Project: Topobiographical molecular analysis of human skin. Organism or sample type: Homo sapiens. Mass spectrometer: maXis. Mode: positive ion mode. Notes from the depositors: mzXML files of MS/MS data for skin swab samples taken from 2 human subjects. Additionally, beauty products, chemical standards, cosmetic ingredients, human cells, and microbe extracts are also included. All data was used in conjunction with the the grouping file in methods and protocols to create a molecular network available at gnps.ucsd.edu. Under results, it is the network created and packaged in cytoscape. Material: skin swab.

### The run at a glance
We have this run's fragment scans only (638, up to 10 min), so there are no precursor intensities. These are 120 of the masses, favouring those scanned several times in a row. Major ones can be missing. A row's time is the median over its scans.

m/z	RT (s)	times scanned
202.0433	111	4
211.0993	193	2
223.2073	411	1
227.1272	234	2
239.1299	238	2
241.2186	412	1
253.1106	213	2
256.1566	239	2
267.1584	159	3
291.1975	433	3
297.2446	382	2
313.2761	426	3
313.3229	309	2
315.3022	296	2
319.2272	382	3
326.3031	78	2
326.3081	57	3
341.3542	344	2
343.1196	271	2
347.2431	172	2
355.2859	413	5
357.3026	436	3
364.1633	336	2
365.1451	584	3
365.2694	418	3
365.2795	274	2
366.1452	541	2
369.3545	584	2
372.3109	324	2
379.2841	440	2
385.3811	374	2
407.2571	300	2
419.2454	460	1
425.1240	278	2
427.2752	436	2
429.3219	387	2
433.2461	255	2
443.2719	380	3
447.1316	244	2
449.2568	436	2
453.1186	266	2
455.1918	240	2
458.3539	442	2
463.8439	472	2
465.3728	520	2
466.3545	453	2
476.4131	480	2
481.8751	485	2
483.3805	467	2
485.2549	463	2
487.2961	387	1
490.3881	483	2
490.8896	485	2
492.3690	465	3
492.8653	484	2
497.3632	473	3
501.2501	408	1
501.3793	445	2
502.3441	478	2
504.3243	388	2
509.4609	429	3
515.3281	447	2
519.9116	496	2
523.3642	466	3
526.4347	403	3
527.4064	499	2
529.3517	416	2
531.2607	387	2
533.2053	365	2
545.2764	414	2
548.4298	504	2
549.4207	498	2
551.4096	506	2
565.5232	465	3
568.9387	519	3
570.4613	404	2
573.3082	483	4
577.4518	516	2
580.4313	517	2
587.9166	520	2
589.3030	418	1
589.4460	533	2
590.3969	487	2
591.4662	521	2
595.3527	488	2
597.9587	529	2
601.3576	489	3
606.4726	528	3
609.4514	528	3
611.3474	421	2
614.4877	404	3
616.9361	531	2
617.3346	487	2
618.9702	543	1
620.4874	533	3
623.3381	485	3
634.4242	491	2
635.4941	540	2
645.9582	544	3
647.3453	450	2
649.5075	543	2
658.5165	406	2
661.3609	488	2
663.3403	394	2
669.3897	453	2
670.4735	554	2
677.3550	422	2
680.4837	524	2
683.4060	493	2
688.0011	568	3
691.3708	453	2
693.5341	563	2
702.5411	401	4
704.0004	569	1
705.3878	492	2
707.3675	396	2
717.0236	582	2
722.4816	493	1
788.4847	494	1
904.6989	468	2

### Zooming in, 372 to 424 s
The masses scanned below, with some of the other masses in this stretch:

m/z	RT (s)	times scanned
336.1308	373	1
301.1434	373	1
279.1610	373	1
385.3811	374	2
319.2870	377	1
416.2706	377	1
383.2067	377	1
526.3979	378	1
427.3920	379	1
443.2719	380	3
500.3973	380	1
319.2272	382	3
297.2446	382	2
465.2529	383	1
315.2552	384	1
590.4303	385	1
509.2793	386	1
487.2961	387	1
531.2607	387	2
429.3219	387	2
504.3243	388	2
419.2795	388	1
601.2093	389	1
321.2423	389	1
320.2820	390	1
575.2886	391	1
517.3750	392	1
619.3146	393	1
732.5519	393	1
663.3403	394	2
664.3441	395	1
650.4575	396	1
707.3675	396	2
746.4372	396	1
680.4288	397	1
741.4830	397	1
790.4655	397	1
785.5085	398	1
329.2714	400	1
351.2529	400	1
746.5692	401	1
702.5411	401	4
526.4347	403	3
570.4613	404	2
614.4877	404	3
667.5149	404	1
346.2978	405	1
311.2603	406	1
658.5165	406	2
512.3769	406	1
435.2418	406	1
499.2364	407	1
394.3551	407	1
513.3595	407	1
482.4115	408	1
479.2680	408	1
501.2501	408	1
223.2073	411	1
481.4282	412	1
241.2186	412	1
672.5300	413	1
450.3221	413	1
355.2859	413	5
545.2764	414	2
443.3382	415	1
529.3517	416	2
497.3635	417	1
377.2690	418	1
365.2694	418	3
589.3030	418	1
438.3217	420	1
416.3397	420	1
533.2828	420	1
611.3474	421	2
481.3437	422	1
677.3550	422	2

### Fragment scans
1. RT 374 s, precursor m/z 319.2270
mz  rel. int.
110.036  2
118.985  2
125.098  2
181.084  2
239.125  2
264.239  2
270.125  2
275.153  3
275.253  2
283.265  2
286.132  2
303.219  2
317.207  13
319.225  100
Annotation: Ion formula probably C18H32NaO3+. This ion alone may not settle the call.

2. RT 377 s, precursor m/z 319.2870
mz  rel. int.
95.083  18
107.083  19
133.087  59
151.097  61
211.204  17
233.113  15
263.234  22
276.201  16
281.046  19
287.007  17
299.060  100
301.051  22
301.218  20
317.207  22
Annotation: Ion formula probably C18H39O4+. This scan alone may not settle the call.

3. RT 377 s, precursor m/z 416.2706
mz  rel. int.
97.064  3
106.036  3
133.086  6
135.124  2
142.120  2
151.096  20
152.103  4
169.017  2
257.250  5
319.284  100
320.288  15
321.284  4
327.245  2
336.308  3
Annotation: [M+NH4]+ of C18H38O7S; probably 2-[2-(2-dodecoxyethoxy)ethoxy]ethyl hydrogen sulfate, CCCCCCCCCCCCOCCOCCOCCOS(=O)(=O)O or a near isomer.
Peak formulas, by exact mass: 133.086 C6H13O3+; 151.096 C6H15O4+; 319.284 C18H39O4+ loss of H3NO3S

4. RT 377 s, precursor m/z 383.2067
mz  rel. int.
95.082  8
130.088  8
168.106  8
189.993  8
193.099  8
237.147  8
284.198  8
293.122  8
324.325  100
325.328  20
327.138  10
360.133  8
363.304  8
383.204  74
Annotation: Ion formula probably C18H32NaO7+. This ion alone may not settle the call. Much of the strong signal is not assigned to this ion.

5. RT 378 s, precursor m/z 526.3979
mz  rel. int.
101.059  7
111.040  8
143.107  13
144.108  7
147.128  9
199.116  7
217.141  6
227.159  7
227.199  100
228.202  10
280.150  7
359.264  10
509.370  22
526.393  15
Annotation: [M+NH4]+ of C26H52O9; a weak lead is CCCCCCCCCCCC(=O)OCCOCCOCCOCCOCCOCCOCCO or something close to it. This scan alone may not settle the call.
Peak formulas, by exact mass: 101.059 C5H9O2+; 143.107 C8H15O2+; 217.141 C11H21O4+; 227.199 C14H27O2+; 509.370 C26H53O9+ loss of NH3; 526.393 precursor

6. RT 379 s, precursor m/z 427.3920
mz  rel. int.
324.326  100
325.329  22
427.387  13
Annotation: [M+H]+ of C25H50N2O3; a weak lead is carboxymethyl-dimethyl-[3-(octadecanoylamino)propyl]azanium, CCCCCCCCCCCCCCCCCC(=O)NCCC[N+](C)(C)CC(=O)[O-] or something close to it.
Peak formulas, by exact mass: 324.326 C21H42NO+; 427.387 precursor

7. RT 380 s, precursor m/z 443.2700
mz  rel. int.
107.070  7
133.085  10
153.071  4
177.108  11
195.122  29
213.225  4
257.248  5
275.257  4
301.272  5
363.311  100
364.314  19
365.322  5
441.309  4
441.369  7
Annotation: [M+H]+ of C20H42O8S; probably CCCCCCCCCCCCOCCOCCOCCOCCOS(=O)(=O)O or a near isomer.
Peak formulas, by exact mass: 107.070 C4H11O3+; 133.085 C6H13O3+; 153.071 C9H13S+; 195.122 C8H19O5+; 257.248 C16H33O2+; 275.257 C16H35O3+; 301.272 C18H37O3+; 363.311 C20H43O5+ loss of SO3

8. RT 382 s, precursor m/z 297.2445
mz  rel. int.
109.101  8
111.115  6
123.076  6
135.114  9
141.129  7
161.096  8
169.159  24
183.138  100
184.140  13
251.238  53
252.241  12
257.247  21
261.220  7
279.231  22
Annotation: C18H33O3+; most likely C18H32O3 as [M+H]+. No structure assigned.
Peak formulas, by exact mass: 109.101 C8H13+; 111.115 C8H15+; 135.114 C10H15+; 161.096 C11H13O+; 169.159 C11H21O+; 183.138 C11H19O2+; 251.238 C17H31O+ loss of CH2O2; 261.220 C18H29O+ loss of 2 H2O; 279.231 C18H31O2+ loss of H2O

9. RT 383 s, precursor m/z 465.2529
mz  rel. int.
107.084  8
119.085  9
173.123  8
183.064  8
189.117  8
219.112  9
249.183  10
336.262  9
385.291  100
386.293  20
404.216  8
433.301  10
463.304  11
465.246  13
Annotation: Elutes with scan 7, and the two masses fit one molecule, C20H42O8S, as [M+H]+ there and [M+Na]+ here. [M+Na]+ of C20H42O8S; a weak lead is CCCCCCCCCCCCOCCOCCOCCOCCOS(=O)(=O)O or something close to it. This scan alone may not settle the call.
Peak formulas, by exact mass: 119.085 C9H11+; 385.291 C20H42NaO5+ loss of SO3; 465.246 precursor

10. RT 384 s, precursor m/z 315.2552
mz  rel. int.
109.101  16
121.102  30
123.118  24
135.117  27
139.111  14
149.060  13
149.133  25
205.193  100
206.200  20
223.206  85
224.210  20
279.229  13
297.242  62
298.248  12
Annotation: C18H35O4+; most likely C18H34O4 as [M+H]+. No structure assigned.
Peak formulas, by exact mass: 109.101 C8H13+; 121.102 C9H13+; 123.118 C9H15+; 135.117 C10H15+; 139.111 C9H15O+; 149.133 C11H17+; 205.193 C15H25+; 223.206 C15H27O+ loss of C3H8O3; 279.229 C18H31O2+ loss of 2 H2O; 297.242 C18H33O3+ loss of H2O

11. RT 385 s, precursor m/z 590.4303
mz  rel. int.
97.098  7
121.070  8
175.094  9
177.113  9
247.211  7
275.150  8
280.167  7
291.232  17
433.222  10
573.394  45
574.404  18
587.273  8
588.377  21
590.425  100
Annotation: C31H60NO9+; most likely C31H56O9 as [M+NH4]+. No structure assigned. This scan alone may not settle the call.
Chance of each structure for C31H56O9 [M+NH4]+: CCCCCCCCCc1ccc(OCCOCCOCCOCCOCCOCCOCCOCCO)cc1: 0.42; CCCCCCC(C)(C)c1ccc(OCCOCCOCCOCCOCCOCCOCCOCCO)cc1: 0.03; none of these: 0.55
Peak formulas, by exact mass: 175.094 C8H15O4+; 280.167 C19H22NO+; 291.232 C19H31O2+; 573.394 C31H57O9+ loss of NH3; 590.425 precursor

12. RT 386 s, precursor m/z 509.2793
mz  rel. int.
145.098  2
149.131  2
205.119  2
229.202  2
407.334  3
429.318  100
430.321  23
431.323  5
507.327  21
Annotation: C22H46NaO9S+; most likely C22H46O9S as [M+Na]+. No structure assigned. This scan alone may not settle the call.
Chance of each structure for C22H46O9S [M+Na]+: C12-alkyl-5-ethoxy-sulfate, CCCCCCCCCCCCOCCOCCOCCOCCOCCOS(=O)(=O)O: 0.47; none of these: 0.53
Peak formulas, by exact mass: 429.318 C22H46NaO6+ loss of SO3

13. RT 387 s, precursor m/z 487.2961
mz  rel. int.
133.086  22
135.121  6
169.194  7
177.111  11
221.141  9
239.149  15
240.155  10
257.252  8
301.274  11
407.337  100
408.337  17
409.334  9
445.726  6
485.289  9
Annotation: Elutes with scan 12, and together they fit one molecule, C22H46O9S, as [M+Na]+ there and [M+H]+ here. [M+H]+ of C22H46O9S; a weak lead is C12-alkyl-5-ethoxy-sulfate, CCCCCCCCCCCCOCCOCCOCCOCCOCCOS(=O)(=O)O or something close to it. This scan alone may not settle the call.
Peak formulas, by exact mass: 133.086 C6H13O3+; 169.194 C12H25+; 177.111 C8H17O4+; 239.149 C10H23O6+; 301.274 C18H37O3+; 407.337 C22H47O6+ loss of SO3

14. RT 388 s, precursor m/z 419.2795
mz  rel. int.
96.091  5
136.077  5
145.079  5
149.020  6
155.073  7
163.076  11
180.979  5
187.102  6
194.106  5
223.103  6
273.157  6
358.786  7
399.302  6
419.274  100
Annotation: Ion formula probably C23H40NaO5+. This ion alone may not settle the call.

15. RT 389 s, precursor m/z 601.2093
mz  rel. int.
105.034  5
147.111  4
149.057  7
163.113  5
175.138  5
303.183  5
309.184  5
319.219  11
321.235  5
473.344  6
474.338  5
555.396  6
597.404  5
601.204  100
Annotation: Ion formula probably C32H34NaO10+. This ion alone may not settle the call.

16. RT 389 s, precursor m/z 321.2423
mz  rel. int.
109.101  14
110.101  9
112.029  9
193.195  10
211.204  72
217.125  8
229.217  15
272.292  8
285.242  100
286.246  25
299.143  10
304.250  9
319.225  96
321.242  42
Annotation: Ion formula probably C20H33O3+.

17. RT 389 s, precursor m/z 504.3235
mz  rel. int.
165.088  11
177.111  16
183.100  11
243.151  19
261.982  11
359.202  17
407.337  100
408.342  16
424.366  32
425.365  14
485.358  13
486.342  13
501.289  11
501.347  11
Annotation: Appears at about the same time as scan 13, and together they fit one molecule, C22H46O9S, as [M+H]+ there and [M+NH4]+ here. The ion is then C22H50NO9S+.

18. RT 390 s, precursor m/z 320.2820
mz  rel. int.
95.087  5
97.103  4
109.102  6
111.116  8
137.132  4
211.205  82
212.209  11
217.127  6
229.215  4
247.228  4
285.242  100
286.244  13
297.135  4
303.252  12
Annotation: Probably MG 14:0, C17H34O4, as [M+NH4]+.
Peak formulas, by exact mass: 109.102 C8H13+; 111.116 C8H15+; 211.205 C14H27O+; 229.215 C14H29O2+ loss of C3H9NO2; 285.242 C17H33O3+ loss of H2O + NH3; 303.252 C17H35O4+ loss of NH3

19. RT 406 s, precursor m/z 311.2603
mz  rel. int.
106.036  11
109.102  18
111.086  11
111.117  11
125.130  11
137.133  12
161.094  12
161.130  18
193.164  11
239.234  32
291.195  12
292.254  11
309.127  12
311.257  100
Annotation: Ion formula probably C19H35O3+. This scan alone may not settle the call.

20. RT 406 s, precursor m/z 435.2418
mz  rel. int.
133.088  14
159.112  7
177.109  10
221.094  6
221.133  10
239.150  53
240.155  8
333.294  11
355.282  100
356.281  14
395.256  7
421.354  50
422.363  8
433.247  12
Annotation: Ion formula probably C19H40NaO7S+. This scan alone may not settle the call.
Chance of each structure for C19H40O7S [M+Na]+: 2-[2-(2-tridecoxyethoxy)ethoxy]ethyl hydrogen sulfate, CCCCCCCCCCCCCOCCOCCOCCOS(=O)(=O)O: 0.29; none of these: 0.71
Peak formulas, by exact mass: 239.150 C10H23O6+; 355.282 C19H40NaO4+ loss of SO3

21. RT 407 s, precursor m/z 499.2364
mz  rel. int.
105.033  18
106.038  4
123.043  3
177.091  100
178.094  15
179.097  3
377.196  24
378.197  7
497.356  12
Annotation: Ion formula probably C28H35O8+. This ion alone may not settle the call.
Peak formulas, by exact mass: 105.033 C7H5O+; 177.091 C11H13O2+; 377.196 C21H29O6+

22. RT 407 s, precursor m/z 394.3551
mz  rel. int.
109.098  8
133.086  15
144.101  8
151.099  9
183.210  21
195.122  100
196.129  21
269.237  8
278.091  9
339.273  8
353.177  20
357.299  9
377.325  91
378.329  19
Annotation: [M+NH4]+ of C21H44O5; a weak lead is 2-[2-[2-(2-tridecan-7-yloxyethoxy)ethoxy]ethoxy]ethanol, CCCCCCC(CCCCCC)OCCOCCOCCOCCO or something close to it. This scan alone may not settle the call.
Peak formulas, by exact mass: 183.210 C13H27+; 195.122 C8H19O5+; 377.325 C21H45O5+ loss of NH3

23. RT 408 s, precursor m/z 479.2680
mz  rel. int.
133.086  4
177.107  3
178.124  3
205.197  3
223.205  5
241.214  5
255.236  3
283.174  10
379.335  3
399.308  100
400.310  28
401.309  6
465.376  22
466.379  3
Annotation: Ion formula probably C21H44NaO8S+. This scan alone may not settle the call.
Chance of each structure for C21H44O8S [M+Na]+: CCCCCCCCCCCCCOCCOCCOCCOCCOS(=O)(=O)O: 0.33; none of these: 0.67
Peak formulas, by exact mass: 133.086 C6H13O3+; 223.205 C15H27O+; 241.214 C15H29O2+; 283.174 C12H27O7+; 399.308 C21H44NaO5+ loss of SO3

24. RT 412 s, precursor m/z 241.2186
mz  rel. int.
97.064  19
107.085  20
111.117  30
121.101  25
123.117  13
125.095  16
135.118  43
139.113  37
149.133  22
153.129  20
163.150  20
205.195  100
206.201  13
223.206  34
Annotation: C15H29O2+; most likely C15H28O2 as [M+H]+. No structure assigned.
Peak formulas, by exact mass: 97.064 C6H9O+; 107.085 C8H11+; 111.117 C8H15+; 121.101 C9H13+; 123.117 C9H15+; 125.095 C8H13O+; 139.113 C9H15O+; 205.195 C15H25+ loss of 2 H2O; 223.206 C15H27O+ loss of H2O

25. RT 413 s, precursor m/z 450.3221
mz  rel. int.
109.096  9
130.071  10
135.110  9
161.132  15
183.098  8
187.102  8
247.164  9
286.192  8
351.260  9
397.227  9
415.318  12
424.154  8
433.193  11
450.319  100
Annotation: Ion formula probably C24H45NNaO5+. This ion alone may not settle the call.

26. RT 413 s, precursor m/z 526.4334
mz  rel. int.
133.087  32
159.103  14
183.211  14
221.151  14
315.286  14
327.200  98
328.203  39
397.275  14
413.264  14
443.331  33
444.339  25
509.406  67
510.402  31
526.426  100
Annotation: Ion formula probably C27H60NO8+. This scan alone may not settle the call.
Peak formulas, by exact mass: 183.211 C13H27+; 221.151 C14H21O2+; 327.200 C14H31O8+; 397.275 C19H41O8+; 509.406 C27H57O8+ loss of NH3; 510.402 C26H56NO8+ loss of CH4; 526.426 precursor

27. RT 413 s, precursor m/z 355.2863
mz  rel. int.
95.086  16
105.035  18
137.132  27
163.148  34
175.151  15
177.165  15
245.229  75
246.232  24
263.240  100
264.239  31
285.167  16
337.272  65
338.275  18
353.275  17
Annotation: Ion formula C21H39O4+; adduct and structure open.

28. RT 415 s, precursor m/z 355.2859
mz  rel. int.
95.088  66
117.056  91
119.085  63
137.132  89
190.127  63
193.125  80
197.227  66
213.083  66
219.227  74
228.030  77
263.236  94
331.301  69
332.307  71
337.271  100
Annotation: Ion formula probably C21H39O4+.

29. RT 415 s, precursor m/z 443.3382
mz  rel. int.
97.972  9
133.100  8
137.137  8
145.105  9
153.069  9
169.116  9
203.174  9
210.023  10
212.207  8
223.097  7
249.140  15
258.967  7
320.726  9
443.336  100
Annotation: Ion formula probably C23H48NaO6+. This ion alone may not settle the call.

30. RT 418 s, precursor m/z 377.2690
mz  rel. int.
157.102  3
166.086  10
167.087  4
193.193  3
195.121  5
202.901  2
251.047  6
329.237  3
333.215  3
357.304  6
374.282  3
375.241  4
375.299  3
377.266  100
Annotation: Ion formula probably C21H38NaO4+. This ion alone may not settle the call.

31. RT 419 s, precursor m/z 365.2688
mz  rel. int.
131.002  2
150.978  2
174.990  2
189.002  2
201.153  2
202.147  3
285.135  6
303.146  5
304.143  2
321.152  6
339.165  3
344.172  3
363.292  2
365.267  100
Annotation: Ion formula probably C20H38NaO4+. This ion alone may not settle the call.

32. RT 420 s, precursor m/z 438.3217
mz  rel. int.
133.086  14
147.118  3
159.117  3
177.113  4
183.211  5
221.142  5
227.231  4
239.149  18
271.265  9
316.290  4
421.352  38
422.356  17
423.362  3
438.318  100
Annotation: Ion formula probably C23H45NNaO5+. This ion alone may not settle the call.

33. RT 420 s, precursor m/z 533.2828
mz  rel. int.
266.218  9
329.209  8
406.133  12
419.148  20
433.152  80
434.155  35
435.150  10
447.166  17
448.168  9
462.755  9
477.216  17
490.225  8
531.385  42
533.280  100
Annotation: C35H37N2O3+; most likely C35H36N2O3 as [M+H]+. No structure assigned.
Peak formulas, by exact mass: 329.209 C21H29O3+; 433.152 C28H21N2O3+; 447.166 C29H23N2O3+ loss of C6H14; 477.216 C31H29N2O3+ loss of C4H8; 533.280 precursor

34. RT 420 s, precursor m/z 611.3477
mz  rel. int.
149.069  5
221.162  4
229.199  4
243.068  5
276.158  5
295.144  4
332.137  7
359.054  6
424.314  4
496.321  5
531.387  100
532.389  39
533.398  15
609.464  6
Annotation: Ion formula probably C27H56NaO11S+. This scan alone may not settle the call.
Chance of each structure for C27H56O11S [M+Na]+: CCCCCCCCCCCCCOCCOCCOCCOCCOCCOCCOCCOS(=O)(=O)O: 0.37; none of these: 0.63
Peak formulas, by exact mass: 229.199 C14H29S+; 531.387 C27H56NaO8+ loss of SO3

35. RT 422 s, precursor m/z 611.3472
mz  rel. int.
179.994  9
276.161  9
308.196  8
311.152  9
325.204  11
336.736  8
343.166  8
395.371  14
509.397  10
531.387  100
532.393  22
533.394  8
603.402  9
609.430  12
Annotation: C27H56NaO11S+; most likely C27H56O11S as [M+Na]+. No structure assigned. This scan alone may not settle the call.
Chance of each structure for C27H56O11S [M+Na]+: CCCCCCCCCCCCCOCCOCCOCCOCCOCCOCCOCCOS(=O)(=O)O: 0.37; none of these: 0.63
Peak formulas, by exact mass: 311.152 C13H27O6S+; 325.204 C15H33O5S+; 531.387 C27H56NaO8+ loss of SO3

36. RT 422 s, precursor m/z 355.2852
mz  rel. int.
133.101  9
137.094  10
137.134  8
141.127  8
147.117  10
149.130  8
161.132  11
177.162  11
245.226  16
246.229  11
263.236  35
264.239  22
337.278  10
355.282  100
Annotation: A weak lead: MG 18:2, C21H38O4, [M+H]+.
Peak formulas, by exact mass: 133.101 C10H13+; 137.094 C9H13O+; 141.127 C9H17O+; 147.117 C11H15+; 149.130 C11H17+; 161.132 C12H17+; 177.162 C13H21+; 245.226 C18H29+; 263.236 C18H31O+ loss of C3H8O3; 355.282 precursor

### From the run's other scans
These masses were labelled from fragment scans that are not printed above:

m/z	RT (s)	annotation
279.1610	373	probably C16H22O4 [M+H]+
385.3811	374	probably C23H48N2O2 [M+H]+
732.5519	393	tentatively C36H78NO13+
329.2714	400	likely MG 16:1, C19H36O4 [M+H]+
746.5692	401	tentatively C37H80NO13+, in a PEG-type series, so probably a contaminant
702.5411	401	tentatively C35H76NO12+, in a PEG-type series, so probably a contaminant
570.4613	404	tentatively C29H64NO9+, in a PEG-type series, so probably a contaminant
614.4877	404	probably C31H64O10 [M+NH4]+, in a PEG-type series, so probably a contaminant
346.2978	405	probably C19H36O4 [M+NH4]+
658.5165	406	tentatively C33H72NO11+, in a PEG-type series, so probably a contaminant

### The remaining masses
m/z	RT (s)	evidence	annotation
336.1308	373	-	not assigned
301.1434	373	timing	probably [M+Na]+ of the molecule that gives 279.1610 (C16H22O4)
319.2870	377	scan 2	tentatively C18H39O4+
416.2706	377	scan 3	likely 2-[2-(2-dodecoxyethoxy)ethoxy]ethyl hydrogen sulfate or an isomer, C18H38O7S [M+NH4]+, usually a lab contaminant
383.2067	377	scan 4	tentatively C18H32NaO7+ (the spectrum may be mixed)
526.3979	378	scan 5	tentatively CCCCCCCCCCCC(=O)OCCOCCOCCOCCOCCOCCOCCO or an isomer, C26H52O9 [M+NH4]+, usually a lab contaminant
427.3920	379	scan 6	tentatively carboxymethyl-dimethyl-[3-(octadecanoylamino)propyl]azanium or an isomer, C25H50N2O3 [M+H]+, usually a lab contaminant
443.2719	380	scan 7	likely CCCCCCCCCCCCOCCOCCOCCOCCOS(=O)(=O)O or an isomer, C20H42O8S [M+H]+, usually a lab contaminant
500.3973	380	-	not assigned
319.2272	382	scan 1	tentatively C18H32NaO3+
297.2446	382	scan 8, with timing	probably [M+H-H2O]+ of the molecule that gives 315.2552 (C18H34O4)
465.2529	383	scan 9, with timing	probably [M+Na]+ of the molecule that gives 443.2719 (likely CCCCCCCCCCCCOCCOCCOCCOCCOS(=O)(=O)O or an isomer), usually a lab contaminant
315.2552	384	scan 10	probably C18H34O4 [M+H]+
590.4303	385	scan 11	probably C31H56O9 [M+NH4]+
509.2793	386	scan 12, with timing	probably [M+Na]+ of the molecule that gives 487.2961 (tentatively C12-alkyl-5-ethoxy-sulfate or an isomer), usually a lab contaminant
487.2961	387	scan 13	tentatively C12-alkyl-5-ethoxy-sulfate or an isomer, C22H46O9S [M+H]+, usually a lab contaminant
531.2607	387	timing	probably [M+2Na-H]+ of the molecule that gives 487.2961 (tentatively C12-alkyl-5-ethoxy-sulfate or an isomer), usually a lab contaminant
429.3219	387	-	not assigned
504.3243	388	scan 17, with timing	probably [M+NH4]+ of the molecule that gives 487.2961 (tentatively C12-alkyl-5-ethoxy-sulfate or an isomer), usually a lab contaminant
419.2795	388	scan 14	tentatively C23H40NaO5+
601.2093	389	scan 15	tentatively C32H34NaO10+
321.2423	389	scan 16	tentatively C20H33O3+
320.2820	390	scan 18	likely MG 14:0, C17H34O4 [M+NH4]+
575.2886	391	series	likely a PEG-type polymer or detergent, one of a series with steps of C2H4O
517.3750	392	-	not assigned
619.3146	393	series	likely a PEG-type polymer or detergent, one of a series with steps of C2H4O
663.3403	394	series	likely a PEG-type polymer or detergent, one of a series with steps of C2H4O
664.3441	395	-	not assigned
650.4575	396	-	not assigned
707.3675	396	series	likely a PEG-type polymer or detergent, one of a series with steps of C2H4O
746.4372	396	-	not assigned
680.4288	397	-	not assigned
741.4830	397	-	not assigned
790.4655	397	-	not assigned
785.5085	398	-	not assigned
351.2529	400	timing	probably [M+Na]+ of the molecule that gives 329.2714 (likely MG 16:1)
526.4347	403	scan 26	tentatively C27H60NO8+, in a PEG-type series, so probably a contaminant
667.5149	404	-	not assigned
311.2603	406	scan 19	tentatively C19H35O3+
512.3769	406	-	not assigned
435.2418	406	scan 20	tentatively C19H40NaO7S+
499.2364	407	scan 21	tentatively C28H35O8+
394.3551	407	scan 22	tentatively 2-[2-[2-(2-tridecan-7-yloxyethoxy)ethoxy]ethoxy]ethanol or an isomer, C21H44O5 [M+NH4]+, usually a lab contaminant
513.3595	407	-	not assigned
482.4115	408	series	likely a PEG-type polymer or detergent, one of a series with steps of C2H4O
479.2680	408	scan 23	tentatively C21H44NaO8S+
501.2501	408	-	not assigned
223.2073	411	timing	probably [M+H-H2O]+ of the molecule that gives 241.2186 (C15H28O2)
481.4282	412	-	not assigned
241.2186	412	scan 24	probably C15H28O2 [M+H]+
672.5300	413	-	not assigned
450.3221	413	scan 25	tentatively C24H45NNaO5+
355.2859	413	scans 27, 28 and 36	tentatively MG 18:2, C21H38O4 [M+H]+
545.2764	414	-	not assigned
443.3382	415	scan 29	tentatively C23H48NaO6+
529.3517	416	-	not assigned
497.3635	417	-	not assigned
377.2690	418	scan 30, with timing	probably [M+Na]+ of the molecule that gives 355.2859 (tentatively MG 18:2)
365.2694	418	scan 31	tentatively C20H38NaO4+
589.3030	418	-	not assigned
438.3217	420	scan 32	tentatively C23H45NNaO5+
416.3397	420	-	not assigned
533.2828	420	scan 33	probably C35H36N2O3 [M+H]+
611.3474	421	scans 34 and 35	probably C27H56O11S [M+Na]+
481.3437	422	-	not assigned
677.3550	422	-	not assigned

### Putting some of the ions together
- At 373 s, 2 masses probably come from one molecule, C16H22O4: 279.1610 [M+H]+ and 301.1434 [M+Na]+.
- At 380 s, 2 masses probably come from one molecule, likely CCCCCCCCCCCCOCCOCCOCCOCCOS(=O)(=O)O or an isomer (C20H42O8S), usually a lab contaminant: 443.2719 [M+H]+ and 465.2529 [M+Na]+.
- At 384 s, 2 masses probably come from one molecule, C18H34O4: 315.2552 [M+H]+ and 297.2446 [M+H-H2O]+.
- At 387 s, 4 masses probably come from one molecule, tentatively C12-alkyl-5-ethoxy-sulfate or an isomer (C22H46O9S), usually a lab contaminant: 487.2961 [M+H]+, 509.2793 [M+Na]+, 504.3243 [M+NH4]+ and 531.2607 [M+2Na-H]+.
- At 400 s, 2 masses probably come from one molecule, likely MG 16:1 (C19H36O4): 329.2714 [M+H]+ and 351.2529 [M+Na]+.
- At 412 s, 2 masses probably come from one molecule, C15H28O2: 241.2186 [M+H]+ and 223.2073 [M+H-H2O]+.
- At 413 s, 2 masses probably come from one molecule, tentatively MG 18:2 (C21H38O4): 355.2859 [M+H]+ and 377.2690 [M+Na]+.